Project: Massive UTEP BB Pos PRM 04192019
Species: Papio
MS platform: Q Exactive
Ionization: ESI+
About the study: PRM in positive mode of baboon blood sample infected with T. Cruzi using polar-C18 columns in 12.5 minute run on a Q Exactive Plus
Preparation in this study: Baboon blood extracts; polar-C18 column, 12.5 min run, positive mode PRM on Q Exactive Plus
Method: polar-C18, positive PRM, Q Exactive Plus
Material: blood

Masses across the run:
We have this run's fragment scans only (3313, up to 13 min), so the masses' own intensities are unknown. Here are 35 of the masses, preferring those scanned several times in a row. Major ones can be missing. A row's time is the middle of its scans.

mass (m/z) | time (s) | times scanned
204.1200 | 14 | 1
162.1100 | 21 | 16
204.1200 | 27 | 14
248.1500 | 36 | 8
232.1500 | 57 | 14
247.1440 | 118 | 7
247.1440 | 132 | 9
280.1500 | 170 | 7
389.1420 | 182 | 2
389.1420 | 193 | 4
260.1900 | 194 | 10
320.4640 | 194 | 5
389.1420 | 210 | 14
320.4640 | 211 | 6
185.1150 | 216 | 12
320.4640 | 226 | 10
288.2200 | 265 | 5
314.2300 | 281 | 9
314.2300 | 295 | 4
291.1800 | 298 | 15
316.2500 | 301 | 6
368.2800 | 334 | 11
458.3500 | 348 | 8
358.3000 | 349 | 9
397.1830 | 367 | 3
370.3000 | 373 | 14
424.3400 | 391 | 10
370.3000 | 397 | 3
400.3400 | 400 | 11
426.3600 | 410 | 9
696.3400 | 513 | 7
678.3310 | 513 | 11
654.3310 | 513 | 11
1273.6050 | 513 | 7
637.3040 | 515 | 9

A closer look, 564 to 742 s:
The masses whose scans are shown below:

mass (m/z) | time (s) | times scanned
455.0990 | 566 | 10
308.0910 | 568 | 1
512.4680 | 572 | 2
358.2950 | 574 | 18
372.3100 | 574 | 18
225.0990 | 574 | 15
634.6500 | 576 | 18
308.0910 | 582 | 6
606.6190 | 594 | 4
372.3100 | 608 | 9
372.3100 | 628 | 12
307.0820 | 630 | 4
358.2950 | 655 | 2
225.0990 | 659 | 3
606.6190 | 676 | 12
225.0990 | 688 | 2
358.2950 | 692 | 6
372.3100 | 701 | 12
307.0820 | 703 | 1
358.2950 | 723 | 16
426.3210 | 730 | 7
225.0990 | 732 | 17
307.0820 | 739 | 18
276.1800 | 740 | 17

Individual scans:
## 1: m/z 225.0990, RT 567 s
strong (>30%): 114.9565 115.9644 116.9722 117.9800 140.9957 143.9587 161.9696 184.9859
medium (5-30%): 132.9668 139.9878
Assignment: Reads as inorganic or metal-containing ion. This scan alone may not settle the call.

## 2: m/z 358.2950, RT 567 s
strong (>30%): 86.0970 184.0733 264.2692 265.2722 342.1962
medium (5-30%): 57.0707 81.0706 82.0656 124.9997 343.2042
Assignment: By mass alone: 86.0970 C5H12N+, 82.0656 C5H8N+, 81.0706 C6H9+, 57.0707 C4H9+. Formula: undetermined. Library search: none.

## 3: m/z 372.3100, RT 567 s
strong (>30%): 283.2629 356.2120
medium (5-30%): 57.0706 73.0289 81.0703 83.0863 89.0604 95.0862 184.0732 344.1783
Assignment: Ion formula probably C21H42NO4+. This scan alone may not settle the call.
Assigned peaks: 57.0706: C4H9+; 73.0289: C3H5O2+; 81.0703: C6H9+; 83.0863: C6H11+; 95.0862: C7H11+; 283.2629: C18H35O2+ (C3H7NO2 lost)

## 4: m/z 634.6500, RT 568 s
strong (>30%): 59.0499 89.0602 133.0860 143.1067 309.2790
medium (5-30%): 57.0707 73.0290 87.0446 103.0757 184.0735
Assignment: Ion formula probably C42H84NO2+.
Assigned peaks: 57.0707: C4H9+; 59.0499: C3H7O+; 73.0290: C3H5O2+; 87.0446: C4H7O2+; 103.0757: C5H11O2+; 143.1067: C8H15O2+; 309.2790: C20H37O2+

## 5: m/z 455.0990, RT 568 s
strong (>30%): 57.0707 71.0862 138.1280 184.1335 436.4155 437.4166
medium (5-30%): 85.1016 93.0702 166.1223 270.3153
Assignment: By mass alone: 138.1280 C9H16N+, 93.0702 C7H9+, 85.1016 C6H13+, 71.0862 C5H11+, 57.0707 C4H9+. Formula: undetermined. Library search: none.

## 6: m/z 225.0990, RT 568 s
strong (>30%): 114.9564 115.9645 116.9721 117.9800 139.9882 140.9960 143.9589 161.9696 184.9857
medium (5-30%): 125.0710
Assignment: Reads as inorganic or metal-containing ion. This scan alone may not settle the call.

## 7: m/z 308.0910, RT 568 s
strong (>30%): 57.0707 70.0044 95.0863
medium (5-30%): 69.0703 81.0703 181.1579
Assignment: Ion formula probably C18H14NO4+. This scan alone may not settle the call.

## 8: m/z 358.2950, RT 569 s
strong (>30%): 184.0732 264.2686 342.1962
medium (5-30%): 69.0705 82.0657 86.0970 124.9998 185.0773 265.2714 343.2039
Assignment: By mass alone: 86.0970 C5H12N+, 82.0657 C5H8N+, 69.0705 C5H9+. Formula: undetermined. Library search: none.

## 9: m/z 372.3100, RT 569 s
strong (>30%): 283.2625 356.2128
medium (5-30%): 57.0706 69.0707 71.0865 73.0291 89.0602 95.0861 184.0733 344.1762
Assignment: Ion formula probably C21H42NO4+. This scan alone may not settle the call.
Assigned peaks: 57.0706: C4H9+; 69.0707: C5H9+; 71.0865: C5H11+; 73.0291: C3H5O2+; 95.0861: C7H11+; 283.2625: C18H35O2+ (C3H7NO2 lost)

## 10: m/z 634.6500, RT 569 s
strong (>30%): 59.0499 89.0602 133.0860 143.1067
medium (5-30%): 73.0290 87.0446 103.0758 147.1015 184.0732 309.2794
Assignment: By mass alone: 89.0602 C4H9O2+, 87.0446 C4H7O2+, 73.0290 C3H5O2+, 59.0499 C3H7O+. Commonly read as 89.0602 (polyethylene glycol unit), though other structures fit. Formula: undetermined. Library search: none.

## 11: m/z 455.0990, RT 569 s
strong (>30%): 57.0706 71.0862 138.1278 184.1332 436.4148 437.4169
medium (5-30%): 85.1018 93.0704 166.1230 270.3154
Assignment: By mass alone: 93.0704 C7H9+, 85.1018 C6H13+, 71.0862 C5H11+, 57.0706 C4H9+. Formula: undetermined. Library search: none.

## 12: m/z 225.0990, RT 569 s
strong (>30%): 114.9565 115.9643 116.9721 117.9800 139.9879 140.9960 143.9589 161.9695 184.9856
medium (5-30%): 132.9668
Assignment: Reads as inorganic or metal-containing ion. This scan alone may not settle the call.

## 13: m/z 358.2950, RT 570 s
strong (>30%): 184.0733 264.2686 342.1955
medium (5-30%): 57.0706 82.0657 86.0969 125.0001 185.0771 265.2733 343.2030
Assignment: By mass alone: 86.0969 C5H12N+, 82.0657 C5H8N+, 57.0706 C4H9+. Formula: undetermined. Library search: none.

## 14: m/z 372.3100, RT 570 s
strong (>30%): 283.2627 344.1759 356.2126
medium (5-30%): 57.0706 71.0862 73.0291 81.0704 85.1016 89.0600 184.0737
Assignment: Ion formula probably C21H42NO4+. This scan alone may not settle the call.
Assigned peaks: 57.0706: C4H9+; 71.0862: C5H11+; 73.0291: C3H5O2+; 81.0704: C6H9+; 85.1016: C6H13+; 283.2627: C18H35O2+ (C3H7NO2 lost)

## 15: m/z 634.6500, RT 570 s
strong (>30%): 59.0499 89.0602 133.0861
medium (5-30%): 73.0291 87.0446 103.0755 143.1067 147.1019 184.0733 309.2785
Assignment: By mass alone: 89.0602 C4H9O2+, 87.0446 C4H7O2+, 73.0291 C3H5O2+, 59.0499 C3H7O+. Commonly read as 89.0602 (polyethylene glycol unit), though other structures fit. Formula: undetermined. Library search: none.

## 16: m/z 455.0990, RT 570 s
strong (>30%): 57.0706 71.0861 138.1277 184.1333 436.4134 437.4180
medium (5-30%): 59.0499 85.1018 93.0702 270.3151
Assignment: By mass alone: 93.0702 C7H9+, 85.1018 C6H13+, 71.0861 C5H11+, 59.0499 C3H7O+, 57.0706 C4H9+. Formula: undetermined. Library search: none.

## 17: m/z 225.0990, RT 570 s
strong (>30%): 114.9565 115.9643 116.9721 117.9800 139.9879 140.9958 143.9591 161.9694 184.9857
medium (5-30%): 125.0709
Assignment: Reads as inorganic or metal-containing ion. This scan alone may not settle the call.

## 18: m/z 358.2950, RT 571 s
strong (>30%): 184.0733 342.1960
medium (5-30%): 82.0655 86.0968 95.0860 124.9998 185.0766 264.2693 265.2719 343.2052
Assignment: By mass alone: 95.0860 C7H11+, 86.0968 C5H12N+, 82.0655 C5H8N+. Formula: undetermined. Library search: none.

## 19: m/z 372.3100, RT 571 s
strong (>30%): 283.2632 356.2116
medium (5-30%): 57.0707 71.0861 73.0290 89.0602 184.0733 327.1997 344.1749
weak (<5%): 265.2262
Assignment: Ion formula probably C21H42NO4+. This scan alone may not settle the call.
Assigned peaks: 57.0707: C4H9+; 71.0861: C5H11+; 73.0290: C3H5O2+; 283.2632: C18H35O2+ (C3H7NO2 lost)

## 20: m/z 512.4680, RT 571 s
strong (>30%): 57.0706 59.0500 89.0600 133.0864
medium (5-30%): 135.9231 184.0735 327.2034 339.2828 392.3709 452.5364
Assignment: Ion formula probably C31H62NO4+. This scan alone may not settle the call.
Assigned peaks: 57.0706: C4H9+; 59.0500: C3H7O+

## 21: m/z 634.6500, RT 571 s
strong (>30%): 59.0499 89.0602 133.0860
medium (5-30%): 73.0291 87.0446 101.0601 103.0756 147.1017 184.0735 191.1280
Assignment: By mass alone: 89.0602 C4H9O2+, 87.0446 C4H7O2+, 73.0291 C3H5O2+, 59.0499 C3H7O+. Commonly read as 89.0602 (polyethylene glycol unit), though other structures fit. Formula: undetermined. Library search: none.

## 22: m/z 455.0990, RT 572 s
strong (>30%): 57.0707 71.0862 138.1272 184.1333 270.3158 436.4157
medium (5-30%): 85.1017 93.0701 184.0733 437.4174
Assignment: By mass alone: 93.0701 C7H9+, 85.1017 C6H13+, 71.0862 C5H11+, 57.0707 C4H9+. Formula: undetermined. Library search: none.

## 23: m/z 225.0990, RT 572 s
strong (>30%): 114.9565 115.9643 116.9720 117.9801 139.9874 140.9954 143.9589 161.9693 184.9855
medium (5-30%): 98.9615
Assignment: Reads as inorganic or metal-containing ion. This scan alone may not settle the call.

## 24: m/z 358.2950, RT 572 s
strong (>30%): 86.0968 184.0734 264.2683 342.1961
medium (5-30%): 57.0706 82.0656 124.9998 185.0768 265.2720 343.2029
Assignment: By mass alone: 86.0968 C5H12N+, 82.0656 C5H8N+, 57.0706 C4H9+. Formula: undetermined. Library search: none.

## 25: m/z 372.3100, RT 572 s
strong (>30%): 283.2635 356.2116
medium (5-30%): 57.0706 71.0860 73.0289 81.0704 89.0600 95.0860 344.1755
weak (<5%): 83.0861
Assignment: Ion formula probably C21H42NO4+. This scan alone may not settle the call.
Assigned peaks: 57.0706: C4H9+; 71.0860: C5H11+; 73.0289: C3H5O2+; 81.0704: C6H9+; 83.0861: C6H11+; 95.0860: C7H11+; 283.2635: C18H35O2+ (C3H7NO2 lost)

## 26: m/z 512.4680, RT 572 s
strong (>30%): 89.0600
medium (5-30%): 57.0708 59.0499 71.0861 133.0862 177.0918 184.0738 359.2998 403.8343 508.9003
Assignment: Ion formula probably C31H62NO4+. This scan alone may not settle the call.
Assigned peaks: 57.0708: C4H9+; 59.0499: C3H7O+; 71.0861: C5H11+; 177.0918: C11H13O2+

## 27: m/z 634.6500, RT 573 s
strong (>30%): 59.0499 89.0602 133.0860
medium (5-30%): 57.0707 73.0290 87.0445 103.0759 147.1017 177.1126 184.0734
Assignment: By mass alone: 89.0602 C4H9O2+, 87.0445 C4H7O2+, 73.0290 C3H5O2+, 59.0499 C3H7O+, 57.0707 C4H9+. Commonly read as 89.0602 (polyethylene glycol unit), though other structures fit. Formula: undetermined. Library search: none.

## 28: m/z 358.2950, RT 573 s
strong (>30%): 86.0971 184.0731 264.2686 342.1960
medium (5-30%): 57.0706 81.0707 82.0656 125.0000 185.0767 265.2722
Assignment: By mass alone: 86.0971 C5H12N+, 82.0656 C5H8N+, 81.0707 C6H9+, 57.0706 C4H9+. Formula: undetermined. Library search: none.

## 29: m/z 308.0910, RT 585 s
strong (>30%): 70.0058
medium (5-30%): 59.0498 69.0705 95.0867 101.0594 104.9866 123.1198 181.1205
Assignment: By mass alone: 95.0867 C7H11+, 69.0705 C5H9+, 59.0498 C3H7O+. Formula: undetermined. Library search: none.

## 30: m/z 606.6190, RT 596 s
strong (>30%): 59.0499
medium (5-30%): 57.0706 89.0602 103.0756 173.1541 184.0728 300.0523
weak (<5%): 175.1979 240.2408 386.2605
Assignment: Candidate ion formulas, none certain: C40H80NO2+ 0.79. Assuming C40H80NO2+: fragments: 173.1541 C10H21O2+, 103.0756 C5H11O2+, 59.0499 C3H7O+, 57.0706 C4H9+. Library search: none.

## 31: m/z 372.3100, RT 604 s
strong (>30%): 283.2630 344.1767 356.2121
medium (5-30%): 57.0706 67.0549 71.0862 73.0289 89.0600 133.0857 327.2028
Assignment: Ion formula probably C21H42NO4+. The call may need more than this one scan.
Assigned peaks: 57.0706: C4H9+; 67.0549: C5H7+; 71.0862: C5H11+; 73.0289: C3H5O2+; 283.2630: C18H35O2+ (C3H7NO2 lost)

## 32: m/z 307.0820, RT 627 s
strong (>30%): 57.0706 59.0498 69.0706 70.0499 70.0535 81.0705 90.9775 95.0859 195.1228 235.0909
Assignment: By mass alone: 95.0859 C7H11+, 81.0705 C6H9+, 69.0706 C5H9+, 59.0498 C3H7O+, 57.0706 C4H9+. Formula: undetermined. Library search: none.

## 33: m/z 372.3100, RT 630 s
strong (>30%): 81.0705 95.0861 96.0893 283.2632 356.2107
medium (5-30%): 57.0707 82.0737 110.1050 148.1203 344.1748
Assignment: Ion formula probably C21H42NO4+.
Assigned peaks: 57.0707: C4H9+; 81.0705: C6H9+; 95.0861: C7H11+; 283.2632: C18H35O2+ (C3H7NO2 lost)

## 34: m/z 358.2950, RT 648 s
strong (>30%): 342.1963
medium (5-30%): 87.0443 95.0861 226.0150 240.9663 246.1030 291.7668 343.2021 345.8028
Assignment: By mass alone: 95.0861 C7H11+, 87.0443 C4H7O2+. Formula: undetermined. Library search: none.

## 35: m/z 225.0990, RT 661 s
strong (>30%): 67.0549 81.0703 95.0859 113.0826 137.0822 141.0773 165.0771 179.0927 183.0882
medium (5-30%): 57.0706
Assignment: Likely formula C9H12N4O3 ([M+H]+, ion C9H13N4O3+). This scan alone may not settle the call.
Assigned peaks: 57.0706: C4H9+; 67.0549: C5H7+; 81.0703: C6H9+; 95.0859: C7H11+; 113.0826: C4H9N4+; 137.0822: C6H9N4+ (C3H4O3 lost); 141.0773: C5H9N4O+ (C4H4O2 lost); 165.0771: C7H9N4O+ (C2H4O2 lost); 179.0927: C8H11N4O+ (CH2O2 lost); 183.0882: C7H11N4O2+ (C2H2O lost)

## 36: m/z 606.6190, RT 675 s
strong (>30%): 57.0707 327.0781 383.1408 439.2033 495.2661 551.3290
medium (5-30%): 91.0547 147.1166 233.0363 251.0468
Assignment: By mass alone: 91.0547 C7H7+, 57.0707 C4H9+. Formula: undetermined. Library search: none.

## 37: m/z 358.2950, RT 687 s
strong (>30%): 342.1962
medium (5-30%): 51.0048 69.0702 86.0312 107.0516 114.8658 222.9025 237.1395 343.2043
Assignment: Ion formula probably C20H40NO4+. Another ion of the same compound would help confirm this.

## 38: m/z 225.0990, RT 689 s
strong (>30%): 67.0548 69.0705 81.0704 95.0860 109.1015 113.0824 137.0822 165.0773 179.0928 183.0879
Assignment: Likely formula C9H12N4O3 ([M+H]+, ion C9H13N4O3+). This scan alone may not settle the call.
Assigned peaks: 67.0548: C5H7+; 69.0705: C5H9+; 81.0704: C6H9+; 95.0860: C7H11+; 113.0824: C4H9N4+; 137.0822: C6H9N4+ (C3H4O3 lost); 165.0773: C7H9N4O+ (C2H4O2 lost); 179.0928: C8H11N4O+ (CH2O2 lost); 183.0879: C7H11N4O2+ (C2H2O lost)

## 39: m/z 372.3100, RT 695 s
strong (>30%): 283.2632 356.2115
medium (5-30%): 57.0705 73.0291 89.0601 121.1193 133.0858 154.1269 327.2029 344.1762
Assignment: Ion formula probably C21H42NO4+. The call may need more than this one scan.
Assigned peaks: 57.0705: C4H9+; 73.0291: C3H5O2+; 283.2632: C18H35O2+ (C3H7NO2 lost)

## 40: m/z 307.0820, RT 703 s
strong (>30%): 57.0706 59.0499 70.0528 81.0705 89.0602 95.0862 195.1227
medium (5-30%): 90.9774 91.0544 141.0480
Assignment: Ion formula probably C16H11N4O3+. The call may need more than this one scan.

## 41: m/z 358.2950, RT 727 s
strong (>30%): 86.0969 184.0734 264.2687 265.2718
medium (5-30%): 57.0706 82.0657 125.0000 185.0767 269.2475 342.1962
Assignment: By mass alone: 86.0969 C5H12N+, 82.0657 C5H8N+, 57.0706 C4H9+. Formula: undetermined. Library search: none.

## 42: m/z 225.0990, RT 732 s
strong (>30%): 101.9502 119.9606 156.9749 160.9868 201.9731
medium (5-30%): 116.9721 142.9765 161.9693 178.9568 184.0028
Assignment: Reads as inorganic or metal-containing ion.

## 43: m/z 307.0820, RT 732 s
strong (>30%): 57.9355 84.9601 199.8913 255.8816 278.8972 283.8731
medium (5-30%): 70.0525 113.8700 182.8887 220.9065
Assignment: Formula: undetermined. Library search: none.

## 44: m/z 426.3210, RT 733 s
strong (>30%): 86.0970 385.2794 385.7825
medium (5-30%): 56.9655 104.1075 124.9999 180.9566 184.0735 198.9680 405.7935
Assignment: By mass alone: 104.1075 C5H14NO+, 86.0970 C5H12N+. Commonly read as 104.1075 (choline), though other structures fit. Formula: undetermined. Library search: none.

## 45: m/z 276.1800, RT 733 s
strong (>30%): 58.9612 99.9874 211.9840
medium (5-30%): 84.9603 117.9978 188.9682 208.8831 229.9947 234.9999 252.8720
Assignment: Reads as inorganic or metal-containing ion.

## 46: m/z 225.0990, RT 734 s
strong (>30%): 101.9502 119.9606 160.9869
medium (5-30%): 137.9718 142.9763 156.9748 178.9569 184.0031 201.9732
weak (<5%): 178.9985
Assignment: Reads as inorganic or metal-containing ion.

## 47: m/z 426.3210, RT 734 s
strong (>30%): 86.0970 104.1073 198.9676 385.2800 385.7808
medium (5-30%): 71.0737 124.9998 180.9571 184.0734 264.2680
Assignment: Precursor loses C6H10O5 to 264.2680. By mass alone: 104.1073 C5H14NO+, 86.0970 C5H12N+. Commonly read as 104.1073 (choline), though other structures fit. Formula: undetermined. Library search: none.

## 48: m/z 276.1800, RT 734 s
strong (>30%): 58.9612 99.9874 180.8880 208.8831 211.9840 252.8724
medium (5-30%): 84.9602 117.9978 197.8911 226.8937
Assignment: Reads as inorganic or metal-containing ion.

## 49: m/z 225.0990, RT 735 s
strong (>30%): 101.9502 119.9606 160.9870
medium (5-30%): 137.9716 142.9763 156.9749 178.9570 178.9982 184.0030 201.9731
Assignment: Reads as inorganic or metal-containing ion.

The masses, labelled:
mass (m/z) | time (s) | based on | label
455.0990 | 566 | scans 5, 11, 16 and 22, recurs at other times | not assigned (perhaps background, or a peak's tail)
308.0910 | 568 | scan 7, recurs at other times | tentatively C18H14NO4+ (perhaps background, or a peak's tail)
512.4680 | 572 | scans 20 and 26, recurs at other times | tentatively C31H62NO4+ (perhaps background, or a peak's tail)
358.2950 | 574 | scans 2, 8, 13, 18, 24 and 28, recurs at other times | not assigned (perhaps background, or a peak's tail)
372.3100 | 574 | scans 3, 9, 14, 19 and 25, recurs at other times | tentatively C21H42NO4+ (perhaps background, or a peak's tail)
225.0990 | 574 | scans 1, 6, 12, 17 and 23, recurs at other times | probably an inorganic or metal-containing ion (perhaps background, or a peak's tail)
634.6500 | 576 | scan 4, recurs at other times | tentatively C42H84NO2+ (perhaps background, or a peak's tail)
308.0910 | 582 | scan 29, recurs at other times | not assigned (perhaps background, or a peak's tail)
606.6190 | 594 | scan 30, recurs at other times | not assigned (perhaps background, or a peak's tail)
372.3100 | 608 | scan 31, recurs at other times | tentatively C21H42NO4+ (perhaps background, or a peak's tail)
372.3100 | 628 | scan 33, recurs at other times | tentatively C21H42NO4+ (perhaps background, or a peak's tail)
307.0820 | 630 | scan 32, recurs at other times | not assigned (perhaps background, or a peak's tail)
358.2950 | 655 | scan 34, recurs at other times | not assigned (perhaps background, or a peak's tail)
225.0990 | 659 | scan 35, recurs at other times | probably C9H12N4O3 [M+H]+ (perhaps background, or a peak's tail)
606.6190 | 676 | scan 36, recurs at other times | not assigned (perhaps background, or a peak's tail)
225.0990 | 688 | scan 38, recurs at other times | probably C9H12N4O3 [M+H]+ (perhaps background, or a peak's tail)
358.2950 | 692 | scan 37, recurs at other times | tentatively C20H40NO4+ (perhaps background, or a peak's tail)
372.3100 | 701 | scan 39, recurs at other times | tentatively C21H42NO4+ (perhaps background, or a peak's tail)
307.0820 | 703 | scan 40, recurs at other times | tentatively C16H11N4O3+ (perhaps background, or a peak's tail)
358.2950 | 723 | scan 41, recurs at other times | not assigned (perhaps background, or a peak's tail)
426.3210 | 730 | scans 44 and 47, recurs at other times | not assigned (perhaps background, or a peak's tail)
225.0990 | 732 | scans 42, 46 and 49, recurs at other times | probably an inorganic or metal-containing ion (perhaps background, or a peak's tail)
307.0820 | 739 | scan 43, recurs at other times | not assigned (perhaps background, or a peak's tail)
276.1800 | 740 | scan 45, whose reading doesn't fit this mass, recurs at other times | not assigned (perhaps background, or a peak's tail)